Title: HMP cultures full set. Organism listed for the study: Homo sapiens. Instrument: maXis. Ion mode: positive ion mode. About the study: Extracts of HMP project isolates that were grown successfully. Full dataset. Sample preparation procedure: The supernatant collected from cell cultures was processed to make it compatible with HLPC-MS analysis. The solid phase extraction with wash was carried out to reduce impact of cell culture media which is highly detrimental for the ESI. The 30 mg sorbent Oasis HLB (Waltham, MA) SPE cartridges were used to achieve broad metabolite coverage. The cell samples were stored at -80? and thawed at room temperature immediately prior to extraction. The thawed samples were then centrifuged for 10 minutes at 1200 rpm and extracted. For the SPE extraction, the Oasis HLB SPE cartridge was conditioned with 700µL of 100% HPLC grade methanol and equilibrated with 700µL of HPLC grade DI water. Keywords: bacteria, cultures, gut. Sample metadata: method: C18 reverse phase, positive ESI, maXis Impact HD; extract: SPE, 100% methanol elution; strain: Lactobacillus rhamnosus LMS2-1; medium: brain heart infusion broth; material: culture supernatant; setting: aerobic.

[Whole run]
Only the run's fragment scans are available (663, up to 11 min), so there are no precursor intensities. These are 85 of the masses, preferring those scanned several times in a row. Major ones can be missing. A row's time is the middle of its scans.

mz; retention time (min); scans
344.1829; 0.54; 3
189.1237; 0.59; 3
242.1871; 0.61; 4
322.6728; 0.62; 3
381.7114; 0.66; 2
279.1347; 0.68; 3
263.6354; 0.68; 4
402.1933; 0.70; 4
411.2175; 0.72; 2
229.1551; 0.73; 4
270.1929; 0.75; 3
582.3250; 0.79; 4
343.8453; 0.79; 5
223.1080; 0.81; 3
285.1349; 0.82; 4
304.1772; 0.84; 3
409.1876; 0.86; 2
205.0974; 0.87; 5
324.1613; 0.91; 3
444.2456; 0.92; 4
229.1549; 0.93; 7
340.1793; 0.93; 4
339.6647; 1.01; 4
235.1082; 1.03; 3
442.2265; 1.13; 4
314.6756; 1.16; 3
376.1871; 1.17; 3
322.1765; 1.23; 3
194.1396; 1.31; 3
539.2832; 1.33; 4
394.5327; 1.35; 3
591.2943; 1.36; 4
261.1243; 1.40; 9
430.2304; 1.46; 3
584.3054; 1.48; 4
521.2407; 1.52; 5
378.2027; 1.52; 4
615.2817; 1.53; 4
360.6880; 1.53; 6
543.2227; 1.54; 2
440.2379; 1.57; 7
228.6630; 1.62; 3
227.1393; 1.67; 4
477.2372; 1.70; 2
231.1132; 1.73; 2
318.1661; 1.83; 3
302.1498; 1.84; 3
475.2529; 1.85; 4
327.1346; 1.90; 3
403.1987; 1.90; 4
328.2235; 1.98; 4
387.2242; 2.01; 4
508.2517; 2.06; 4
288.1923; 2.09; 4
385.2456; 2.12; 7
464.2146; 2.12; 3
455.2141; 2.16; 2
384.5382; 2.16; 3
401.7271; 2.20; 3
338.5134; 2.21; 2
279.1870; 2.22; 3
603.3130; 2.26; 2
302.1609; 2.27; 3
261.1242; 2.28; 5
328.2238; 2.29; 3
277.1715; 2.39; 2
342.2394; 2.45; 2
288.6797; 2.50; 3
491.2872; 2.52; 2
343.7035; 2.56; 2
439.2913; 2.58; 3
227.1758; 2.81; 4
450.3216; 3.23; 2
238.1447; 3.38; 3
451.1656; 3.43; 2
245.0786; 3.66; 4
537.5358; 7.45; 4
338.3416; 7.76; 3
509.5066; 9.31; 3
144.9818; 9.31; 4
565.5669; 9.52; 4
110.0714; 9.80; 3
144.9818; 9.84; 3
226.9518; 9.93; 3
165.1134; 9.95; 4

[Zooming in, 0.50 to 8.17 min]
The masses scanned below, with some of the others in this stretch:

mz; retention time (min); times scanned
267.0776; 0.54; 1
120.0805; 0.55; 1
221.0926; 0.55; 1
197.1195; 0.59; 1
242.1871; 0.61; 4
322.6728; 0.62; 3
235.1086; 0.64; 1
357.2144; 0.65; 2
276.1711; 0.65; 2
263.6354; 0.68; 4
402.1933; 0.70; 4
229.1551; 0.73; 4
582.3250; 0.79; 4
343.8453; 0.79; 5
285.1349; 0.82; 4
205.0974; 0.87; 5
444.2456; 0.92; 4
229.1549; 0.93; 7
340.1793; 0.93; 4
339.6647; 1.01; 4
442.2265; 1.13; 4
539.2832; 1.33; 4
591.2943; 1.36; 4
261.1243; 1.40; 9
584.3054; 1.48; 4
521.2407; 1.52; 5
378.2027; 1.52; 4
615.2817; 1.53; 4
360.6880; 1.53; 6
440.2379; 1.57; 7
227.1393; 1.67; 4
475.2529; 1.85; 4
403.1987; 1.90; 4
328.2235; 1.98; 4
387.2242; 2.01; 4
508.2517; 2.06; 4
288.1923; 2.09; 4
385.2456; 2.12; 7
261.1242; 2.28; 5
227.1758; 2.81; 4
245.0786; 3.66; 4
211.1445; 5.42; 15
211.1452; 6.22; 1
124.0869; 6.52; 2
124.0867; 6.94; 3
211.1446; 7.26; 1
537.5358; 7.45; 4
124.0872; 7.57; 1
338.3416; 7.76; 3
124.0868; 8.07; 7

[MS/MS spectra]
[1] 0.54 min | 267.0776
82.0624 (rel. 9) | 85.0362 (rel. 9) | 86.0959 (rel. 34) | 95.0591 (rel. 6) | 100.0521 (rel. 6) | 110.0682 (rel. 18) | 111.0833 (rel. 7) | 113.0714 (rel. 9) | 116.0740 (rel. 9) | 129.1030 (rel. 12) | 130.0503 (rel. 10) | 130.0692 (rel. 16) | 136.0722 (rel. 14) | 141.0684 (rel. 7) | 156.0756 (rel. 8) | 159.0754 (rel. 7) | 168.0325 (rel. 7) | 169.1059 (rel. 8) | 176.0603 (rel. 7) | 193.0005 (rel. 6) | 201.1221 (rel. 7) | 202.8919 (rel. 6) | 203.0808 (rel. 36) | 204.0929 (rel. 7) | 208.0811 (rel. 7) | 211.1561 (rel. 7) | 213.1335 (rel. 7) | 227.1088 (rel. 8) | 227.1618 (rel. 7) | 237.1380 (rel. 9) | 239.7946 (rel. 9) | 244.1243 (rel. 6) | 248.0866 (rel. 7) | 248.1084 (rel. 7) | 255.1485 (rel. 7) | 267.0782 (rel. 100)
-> Ion formula probably C10H16N2NaO3S+. Another ion of the same compound would help confirm this.

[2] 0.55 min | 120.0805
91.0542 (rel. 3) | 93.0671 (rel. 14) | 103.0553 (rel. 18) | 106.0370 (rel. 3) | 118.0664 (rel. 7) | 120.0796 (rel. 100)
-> Composition C8H10N+; not identified further.

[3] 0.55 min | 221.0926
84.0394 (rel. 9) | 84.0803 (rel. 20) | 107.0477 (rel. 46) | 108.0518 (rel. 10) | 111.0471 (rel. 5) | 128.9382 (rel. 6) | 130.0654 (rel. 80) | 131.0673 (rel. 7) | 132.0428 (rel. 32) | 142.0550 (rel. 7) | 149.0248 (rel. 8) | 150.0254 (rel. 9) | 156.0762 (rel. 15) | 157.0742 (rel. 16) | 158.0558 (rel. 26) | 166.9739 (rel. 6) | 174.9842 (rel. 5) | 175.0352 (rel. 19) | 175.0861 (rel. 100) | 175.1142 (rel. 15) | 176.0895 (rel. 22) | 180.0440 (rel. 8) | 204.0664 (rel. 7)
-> Likely formula C11H12N2O3 ([M+H]+, ion C11H13N2O3+).
Structure candidates for C11H12N2O3 [M+H]+, most likely first:
  12% Oxindolylalanine, NC(CC1C(=O)Nc2ccccc21)C(=O)O
  6% 2-hydroxy-tryptophan, NC(Cc1c(O)[nH]c2ccccc12)C(=O)O
  82% not listed
Peak assignments:
  204.0664 C11H10NO3+ (NH3 lost)
  175.0861 C10H11N2O+ (CH2O2 lost)
  130.0654 C9H8N+ (C2H5NO3 lost)
  84.0803 C5H10N+

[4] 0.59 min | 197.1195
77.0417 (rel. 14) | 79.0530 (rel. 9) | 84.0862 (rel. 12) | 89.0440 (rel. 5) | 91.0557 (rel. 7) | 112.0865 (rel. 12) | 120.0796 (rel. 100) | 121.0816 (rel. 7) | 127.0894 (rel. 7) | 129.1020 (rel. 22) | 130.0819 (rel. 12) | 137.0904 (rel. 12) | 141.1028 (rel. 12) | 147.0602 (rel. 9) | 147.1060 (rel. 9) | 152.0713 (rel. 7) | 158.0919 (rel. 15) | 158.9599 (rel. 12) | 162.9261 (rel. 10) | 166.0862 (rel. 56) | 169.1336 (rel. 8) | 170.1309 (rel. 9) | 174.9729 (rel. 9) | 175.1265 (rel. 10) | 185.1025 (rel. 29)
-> No confident formula. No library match.

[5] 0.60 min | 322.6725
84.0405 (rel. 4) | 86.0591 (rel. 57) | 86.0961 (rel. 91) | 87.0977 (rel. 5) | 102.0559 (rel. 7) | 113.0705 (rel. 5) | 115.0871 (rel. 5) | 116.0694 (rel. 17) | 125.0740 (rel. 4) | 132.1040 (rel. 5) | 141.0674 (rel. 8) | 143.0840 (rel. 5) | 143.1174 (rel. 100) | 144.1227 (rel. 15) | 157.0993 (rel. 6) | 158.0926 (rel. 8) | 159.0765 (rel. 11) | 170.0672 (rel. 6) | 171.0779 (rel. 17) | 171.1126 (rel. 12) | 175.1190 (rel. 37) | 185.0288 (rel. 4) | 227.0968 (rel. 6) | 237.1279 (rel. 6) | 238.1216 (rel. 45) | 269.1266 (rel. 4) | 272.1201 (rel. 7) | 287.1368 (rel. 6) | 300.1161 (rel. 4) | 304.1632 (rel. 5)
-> By mass alone: 116.0694 C5H10NO2+, 113.0705 C5H9N2O+, 102.0559 C4H8NO2+, 86.0961 C5H12N+, 86.0591 C4H8NO+. Possible markers: 86.0961 (leucine or isoleucine immonium). No confident formula. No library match.

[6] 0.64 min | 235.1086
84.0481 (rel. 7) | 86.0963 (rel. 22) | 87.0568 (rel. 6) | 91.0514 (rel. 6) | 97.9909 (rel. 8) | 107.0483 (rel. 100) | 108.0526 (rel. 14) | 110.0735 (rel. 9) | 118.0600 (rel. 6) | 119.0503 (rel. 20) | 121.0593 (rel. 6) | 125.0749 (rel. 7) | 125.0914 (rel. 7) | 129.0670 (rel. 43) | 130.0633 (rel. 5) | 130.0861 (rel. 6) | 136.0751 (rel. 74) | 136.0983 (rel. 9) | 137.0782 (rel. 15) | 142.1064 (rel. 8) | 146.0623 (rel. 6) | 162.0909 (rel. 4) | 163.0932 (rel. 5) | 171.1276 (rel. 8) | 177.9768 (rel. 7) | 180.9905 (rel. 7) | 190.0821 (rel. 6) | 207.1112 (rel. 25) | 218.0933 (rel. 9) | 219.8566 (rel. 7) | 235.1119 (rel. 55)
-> By mass alone: 86.0963 C5H12N+. Possible markers: 86.0963 (leucine or isoleucine immonium). Tentative formulas, best first: C12H15N2O3+, score 0.48. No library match.

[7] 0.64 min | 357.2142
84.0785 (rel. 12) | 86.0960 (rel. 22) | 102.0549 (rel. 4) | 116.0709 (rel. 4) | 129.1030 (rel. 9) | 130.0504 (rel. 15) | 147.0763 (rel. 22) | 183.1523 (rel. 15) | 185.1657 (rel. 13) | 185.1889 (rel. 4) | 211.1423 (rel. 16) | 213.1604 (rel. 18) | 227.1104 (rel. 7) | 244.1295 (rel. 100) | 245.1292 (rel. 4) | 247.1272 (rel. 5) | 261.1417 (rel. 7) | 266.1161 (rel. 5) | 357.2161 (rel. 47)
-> Tentatively Ile-Pro-Gln, CCC(C)C(N)C(=O)N1CCCC1C(=O)NC(CCC(N)=O)C(=O)O or a related isomer (C16H28N4O5, [M+H]+).
Structure candidates for C16H28N4O5 [M+H]+, most likely first:
  7% Ile-Pro-Gln, CCC(C)C(N)C(=O)N1CCCC1C(=O)NC(CCC(N)=O)C(=O)O
  6% Leu-Pro-Gln, CC(C)CC(N)C(=O)N1CCCC1C(=O)NC(CCC(N)=O)C(=O)O
  87% not listed
Peak assignments:
  357.2161 precursor
  247.1272 C10H19N2O5+
  245.1292 C14H17N2O2+
  244.1295 C10H18N3O4+
  213.1604 C11H21N2O2+
  211.1423 C11H19N2O2+
  185.1889 C12H25O+
  185.1657 C10H21N2O+
  147.0763 C5H11N2O3+
  130.0504 C5H8NO3+
  129.1030 C6H13N2O+
  116.0709 C5H10NO2+
  102.0549 C4H8NO2+
  86.0960 C5H12N+

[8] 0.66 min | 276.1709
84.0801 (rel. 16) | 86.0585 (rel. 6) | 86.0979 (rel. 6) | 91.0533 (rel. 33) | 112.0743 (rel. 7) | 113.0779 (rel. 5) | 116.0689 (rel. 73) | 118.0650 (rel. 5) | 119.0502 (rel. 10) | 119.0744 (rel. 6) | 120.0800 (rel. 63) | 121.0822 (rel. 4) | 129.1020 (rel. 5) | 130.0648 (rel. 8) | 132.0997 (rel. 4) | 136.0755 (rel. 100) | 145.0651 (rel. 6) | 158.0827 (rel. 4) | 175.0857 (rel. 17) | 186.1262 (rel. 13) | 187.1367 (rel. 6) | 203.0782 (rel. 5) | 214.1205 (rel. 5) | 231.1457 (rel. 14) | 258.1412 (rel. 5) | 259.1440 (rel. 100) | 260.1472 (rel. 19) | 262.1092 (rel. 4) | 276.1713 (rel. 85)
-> Likely formula C15H21N3O2 ([M+H]+, ion C15H22N3O2+). Likely class: Carboxylic acids and derivatives.
Structure candidates for C15H21N3O2 [M+H]+, most likely first:
  22% 3-(4-aminobutyl)-6-benzylpiperazine-2,5-dione, NCCCCC1NC(=O)C(Cc2ccccc2)NC1=O
  6% CC(C)C1(C)N=C(C(N)Cc2ccc(O)cc2)NC1=O
  72% not listed
Peak assignments:
  276.1713 precursor
  259.1440 C15H19N2O2+ (NH3 lost)
  186.1262 C13H16N+ (C2H6N2O2 lost)
  175.0857 C10H11N2O+
  145.0651 C10H9O+
  136.0755 C8H10NO+
  130.0648 C9H8N+
  129.1020 C6H13N2O+
  120.0800 C8H10N+
  119.0502 C8H7O+
  118.0650 C8H8N+
  112.0743 C6H10NO+
  91.0533 C7H7+
  84.0801 C5H10N+

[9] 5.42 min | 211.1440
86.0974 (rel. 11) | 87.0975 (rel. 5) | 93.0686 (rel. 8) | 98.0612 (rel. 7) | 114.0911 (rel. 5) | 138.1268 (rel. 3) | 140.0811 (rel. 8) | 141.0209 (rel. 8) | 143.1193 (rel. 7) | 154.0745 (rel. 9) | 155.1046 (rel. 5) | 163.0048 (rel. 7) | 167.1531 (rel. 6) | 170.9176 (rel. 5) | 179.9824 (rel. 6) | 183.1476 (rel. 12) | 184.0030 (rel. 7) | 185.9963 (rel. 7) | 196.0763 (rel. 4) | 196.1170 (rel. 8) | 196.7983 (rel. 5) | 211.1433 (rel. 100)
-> Tentatively Cyclo(proline-leucine), CC(C)CC1NC(=O)C2CCCN2C1=O or a related isomer (C11H18N2O2, [M+H]+).

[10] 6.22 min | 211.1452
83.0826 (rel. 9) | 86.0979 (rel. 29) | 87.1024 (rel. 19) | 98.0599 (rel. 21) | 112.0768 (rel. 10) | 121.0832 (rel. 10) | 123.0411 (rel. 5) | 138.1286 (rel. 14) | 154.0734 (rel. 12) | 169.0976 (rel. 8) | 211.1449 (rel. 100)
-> Composition C11H19N2O2+; not identified further. This scan alone may not settle the call.

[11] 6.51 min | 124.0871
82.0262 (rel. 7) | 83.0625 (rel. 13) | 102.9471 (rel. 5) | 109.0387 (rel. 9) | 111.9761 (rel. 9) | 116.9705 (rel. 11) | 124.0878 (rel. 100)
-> Ion formula probably C6H10N3+.

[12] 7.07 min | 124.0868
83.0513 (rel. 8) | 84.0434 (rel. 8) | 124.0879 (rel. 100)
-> Composition C6H10N3+; not identified further. This scan alone may not settle the call.

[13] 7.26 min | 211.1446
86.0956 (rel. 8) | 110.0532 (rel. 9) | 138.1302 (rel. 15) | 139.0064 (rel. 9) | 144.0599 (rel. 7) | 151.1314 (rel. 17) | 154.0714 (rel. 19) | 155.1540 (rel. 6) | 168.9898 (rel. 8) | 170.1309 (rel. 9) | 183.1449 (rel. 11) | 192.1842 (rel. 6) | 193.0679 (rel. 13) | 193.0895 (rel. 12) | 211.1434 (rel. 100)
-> Ion formula probably C11H19N2O2+.

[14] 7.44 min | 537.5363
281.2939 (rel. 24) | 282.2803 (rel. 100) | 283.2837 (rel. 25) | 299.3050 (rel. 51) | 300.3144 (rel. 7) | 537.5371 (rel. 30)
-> Tentatively N-[2-(hexadecanoylamino)ethyl]hexadecanamide, CCCCCCCCCCCCCCCC(=O)NCCNC(=O)CCCCCCCCCCCCCCC or a related isomer (C34H68N2O2, [M+H]+). Likely class: Fatty Acyls.
Peak assignments:
  537.5371 precursor
  299.3050 C18H39N2O+
  282.2803 C18H36NO+
  281.2939 C18H37N2+

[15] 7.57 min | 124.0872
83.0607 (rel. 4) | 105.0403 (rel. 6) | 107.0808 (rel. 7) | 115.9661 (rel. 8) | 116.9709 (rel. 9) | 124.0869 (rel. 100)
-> Composition C6H10N3+; not identified further. This scan alone may not settle the call.

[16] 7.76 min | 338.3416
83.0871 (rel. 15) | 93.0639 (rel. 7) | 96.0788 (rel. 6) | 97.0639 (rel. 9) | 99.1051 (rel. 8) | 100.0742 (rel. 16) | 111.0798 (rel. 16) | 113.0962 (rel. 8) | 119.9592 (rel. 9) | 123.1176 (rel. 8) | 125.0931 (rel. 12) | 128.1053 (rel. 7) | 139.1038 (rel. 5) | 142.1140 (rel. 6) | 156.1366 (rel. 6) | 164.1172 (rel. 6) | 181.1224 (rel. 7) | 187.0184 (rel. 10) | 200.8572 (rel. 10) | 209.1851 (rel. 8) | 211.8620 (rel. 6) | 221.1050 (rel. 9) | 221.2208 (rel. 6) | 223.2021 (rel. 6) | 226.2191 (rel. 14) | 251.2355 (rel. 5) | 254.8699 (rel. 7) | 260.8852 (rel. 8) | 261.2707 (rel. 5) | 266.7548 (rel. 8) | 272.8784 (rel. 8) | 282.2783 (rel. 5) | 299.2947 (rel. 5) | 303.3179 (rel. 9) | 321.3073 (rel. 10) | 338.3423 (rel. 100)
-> Ion formula probably C22H44NO+.

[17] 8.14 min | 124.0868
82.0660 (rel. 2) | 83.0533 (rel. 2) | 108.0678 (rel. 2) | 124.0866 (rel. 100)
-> Likely formula C6H9N3 ([M+H]+, ion C6H10N3+).
Structure candidates for C6H9N3 [M+H]+, most likely first:
  43% benzene-1,3,5-triamine, Nc1cc(N)cc(N)c1
  9% 2-amino-4,6-dimethylpyrimidine, Cc1cc(C)nc(N)n1
  3% (3-methyl-1H-pyrrol-2-yl)methylidenehydrazine, Cc1cc[nH]c1C=NN
  45% not listed
Peak assignments:
  124.0866 precursor
  108.0678 C6H8N2+•
  82.0660 C5H8N+ (CH2N2 lost)

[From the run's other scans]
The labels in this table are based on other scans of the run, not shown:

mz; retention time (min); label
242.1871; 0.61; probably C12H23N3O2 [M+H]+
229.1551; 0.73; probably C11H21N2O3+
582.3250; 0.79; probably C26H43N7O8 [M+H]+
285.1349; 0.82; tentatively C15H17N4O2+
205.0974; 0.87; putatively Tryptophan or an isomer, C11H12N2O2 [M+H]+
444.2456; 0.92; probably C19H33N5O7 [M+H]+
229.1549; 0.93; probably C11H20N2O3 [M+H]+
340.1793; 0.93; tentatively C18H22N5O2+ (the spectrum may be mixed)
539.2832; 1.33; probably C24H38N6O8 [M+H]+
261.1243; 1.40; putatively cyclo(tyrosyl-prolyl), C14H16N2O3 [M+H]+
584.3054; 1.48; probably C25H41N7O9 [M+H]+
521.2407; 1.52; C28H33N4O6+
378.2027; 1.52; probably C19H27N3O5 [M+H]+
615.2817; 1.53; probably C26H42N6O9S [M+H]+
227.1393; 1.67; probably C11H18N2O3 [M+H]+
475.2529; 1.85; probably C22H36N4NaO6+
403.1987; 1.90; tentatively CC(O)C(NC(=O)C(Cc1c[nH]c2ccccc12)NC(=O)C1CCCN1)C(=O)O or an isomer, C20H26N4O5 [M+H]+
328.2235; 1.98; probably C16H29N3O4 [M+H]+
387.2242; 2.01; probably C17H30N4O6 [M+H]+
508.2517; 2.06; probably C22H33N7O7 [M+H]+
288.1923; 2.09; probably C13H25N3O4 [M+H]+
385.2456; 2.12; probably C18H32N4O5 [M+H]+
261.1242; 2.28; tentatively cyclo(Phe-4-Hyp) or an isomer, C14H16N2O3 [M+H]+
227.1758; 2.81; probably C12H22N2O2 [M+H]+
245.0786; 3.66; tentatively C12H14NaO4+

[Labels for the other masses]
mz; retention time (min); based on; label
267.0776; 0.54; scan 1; tentatively C10H16N2NaO3S+
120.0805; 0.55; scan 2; probably C8H10N+
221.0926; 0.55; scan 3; probably C11H12N2O3 [M+H]+
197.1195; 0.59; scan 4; unassigned
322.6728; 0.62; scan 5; unassigned
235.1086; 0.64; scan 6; unassigned
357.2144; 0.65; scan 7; tentatively Ile-Pro-Gln or an isomer, C16H28N4O5 [M+H]+
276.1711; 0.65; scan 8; probably C15H21N3O2 [M+H]+
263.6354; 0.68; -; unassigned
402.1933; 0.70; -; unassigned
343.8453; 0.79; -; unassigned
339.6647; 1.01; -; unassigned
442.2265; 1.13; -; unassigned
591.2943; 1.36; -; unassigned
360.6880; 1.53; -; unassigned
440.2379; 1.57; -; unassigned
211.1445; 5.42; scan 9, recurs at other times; tentatively Cyclo(proline-leucine) or an isomer, C11H18N2O2 [M+H]+ (perhaps background, or a peak's tail)
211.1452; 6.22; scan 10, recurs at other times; probably C11H19N2O2+ (perhaps background, or a peak's tail)
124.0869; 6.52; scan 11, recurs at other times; tentatively C6H10N3+ (perhaps background, or a peak's tail)
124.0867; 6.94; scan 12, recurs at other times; probably C6H10N3+ (perhaps background, or a peak's tail)
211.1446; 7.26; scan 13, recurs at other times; tentatively C11H19N2O2+ (perhaps background, or a peak's tail)
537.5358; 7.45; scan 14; tentatively N-[2-(hexadecanoylamino)ethyl]hexadecanamide or an isomer, C34H68N2O2 [M+H]+, usually a lab contaminant
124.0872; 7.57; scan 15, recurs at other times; probably C6H10N3+ (perhaps background, or a peak's tail)
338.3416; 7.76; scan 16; tentatively C22H44NO+
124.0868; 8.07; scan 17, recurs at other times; probably C6H9N3 [M+H]+ (perhaps background, or a peak's tail)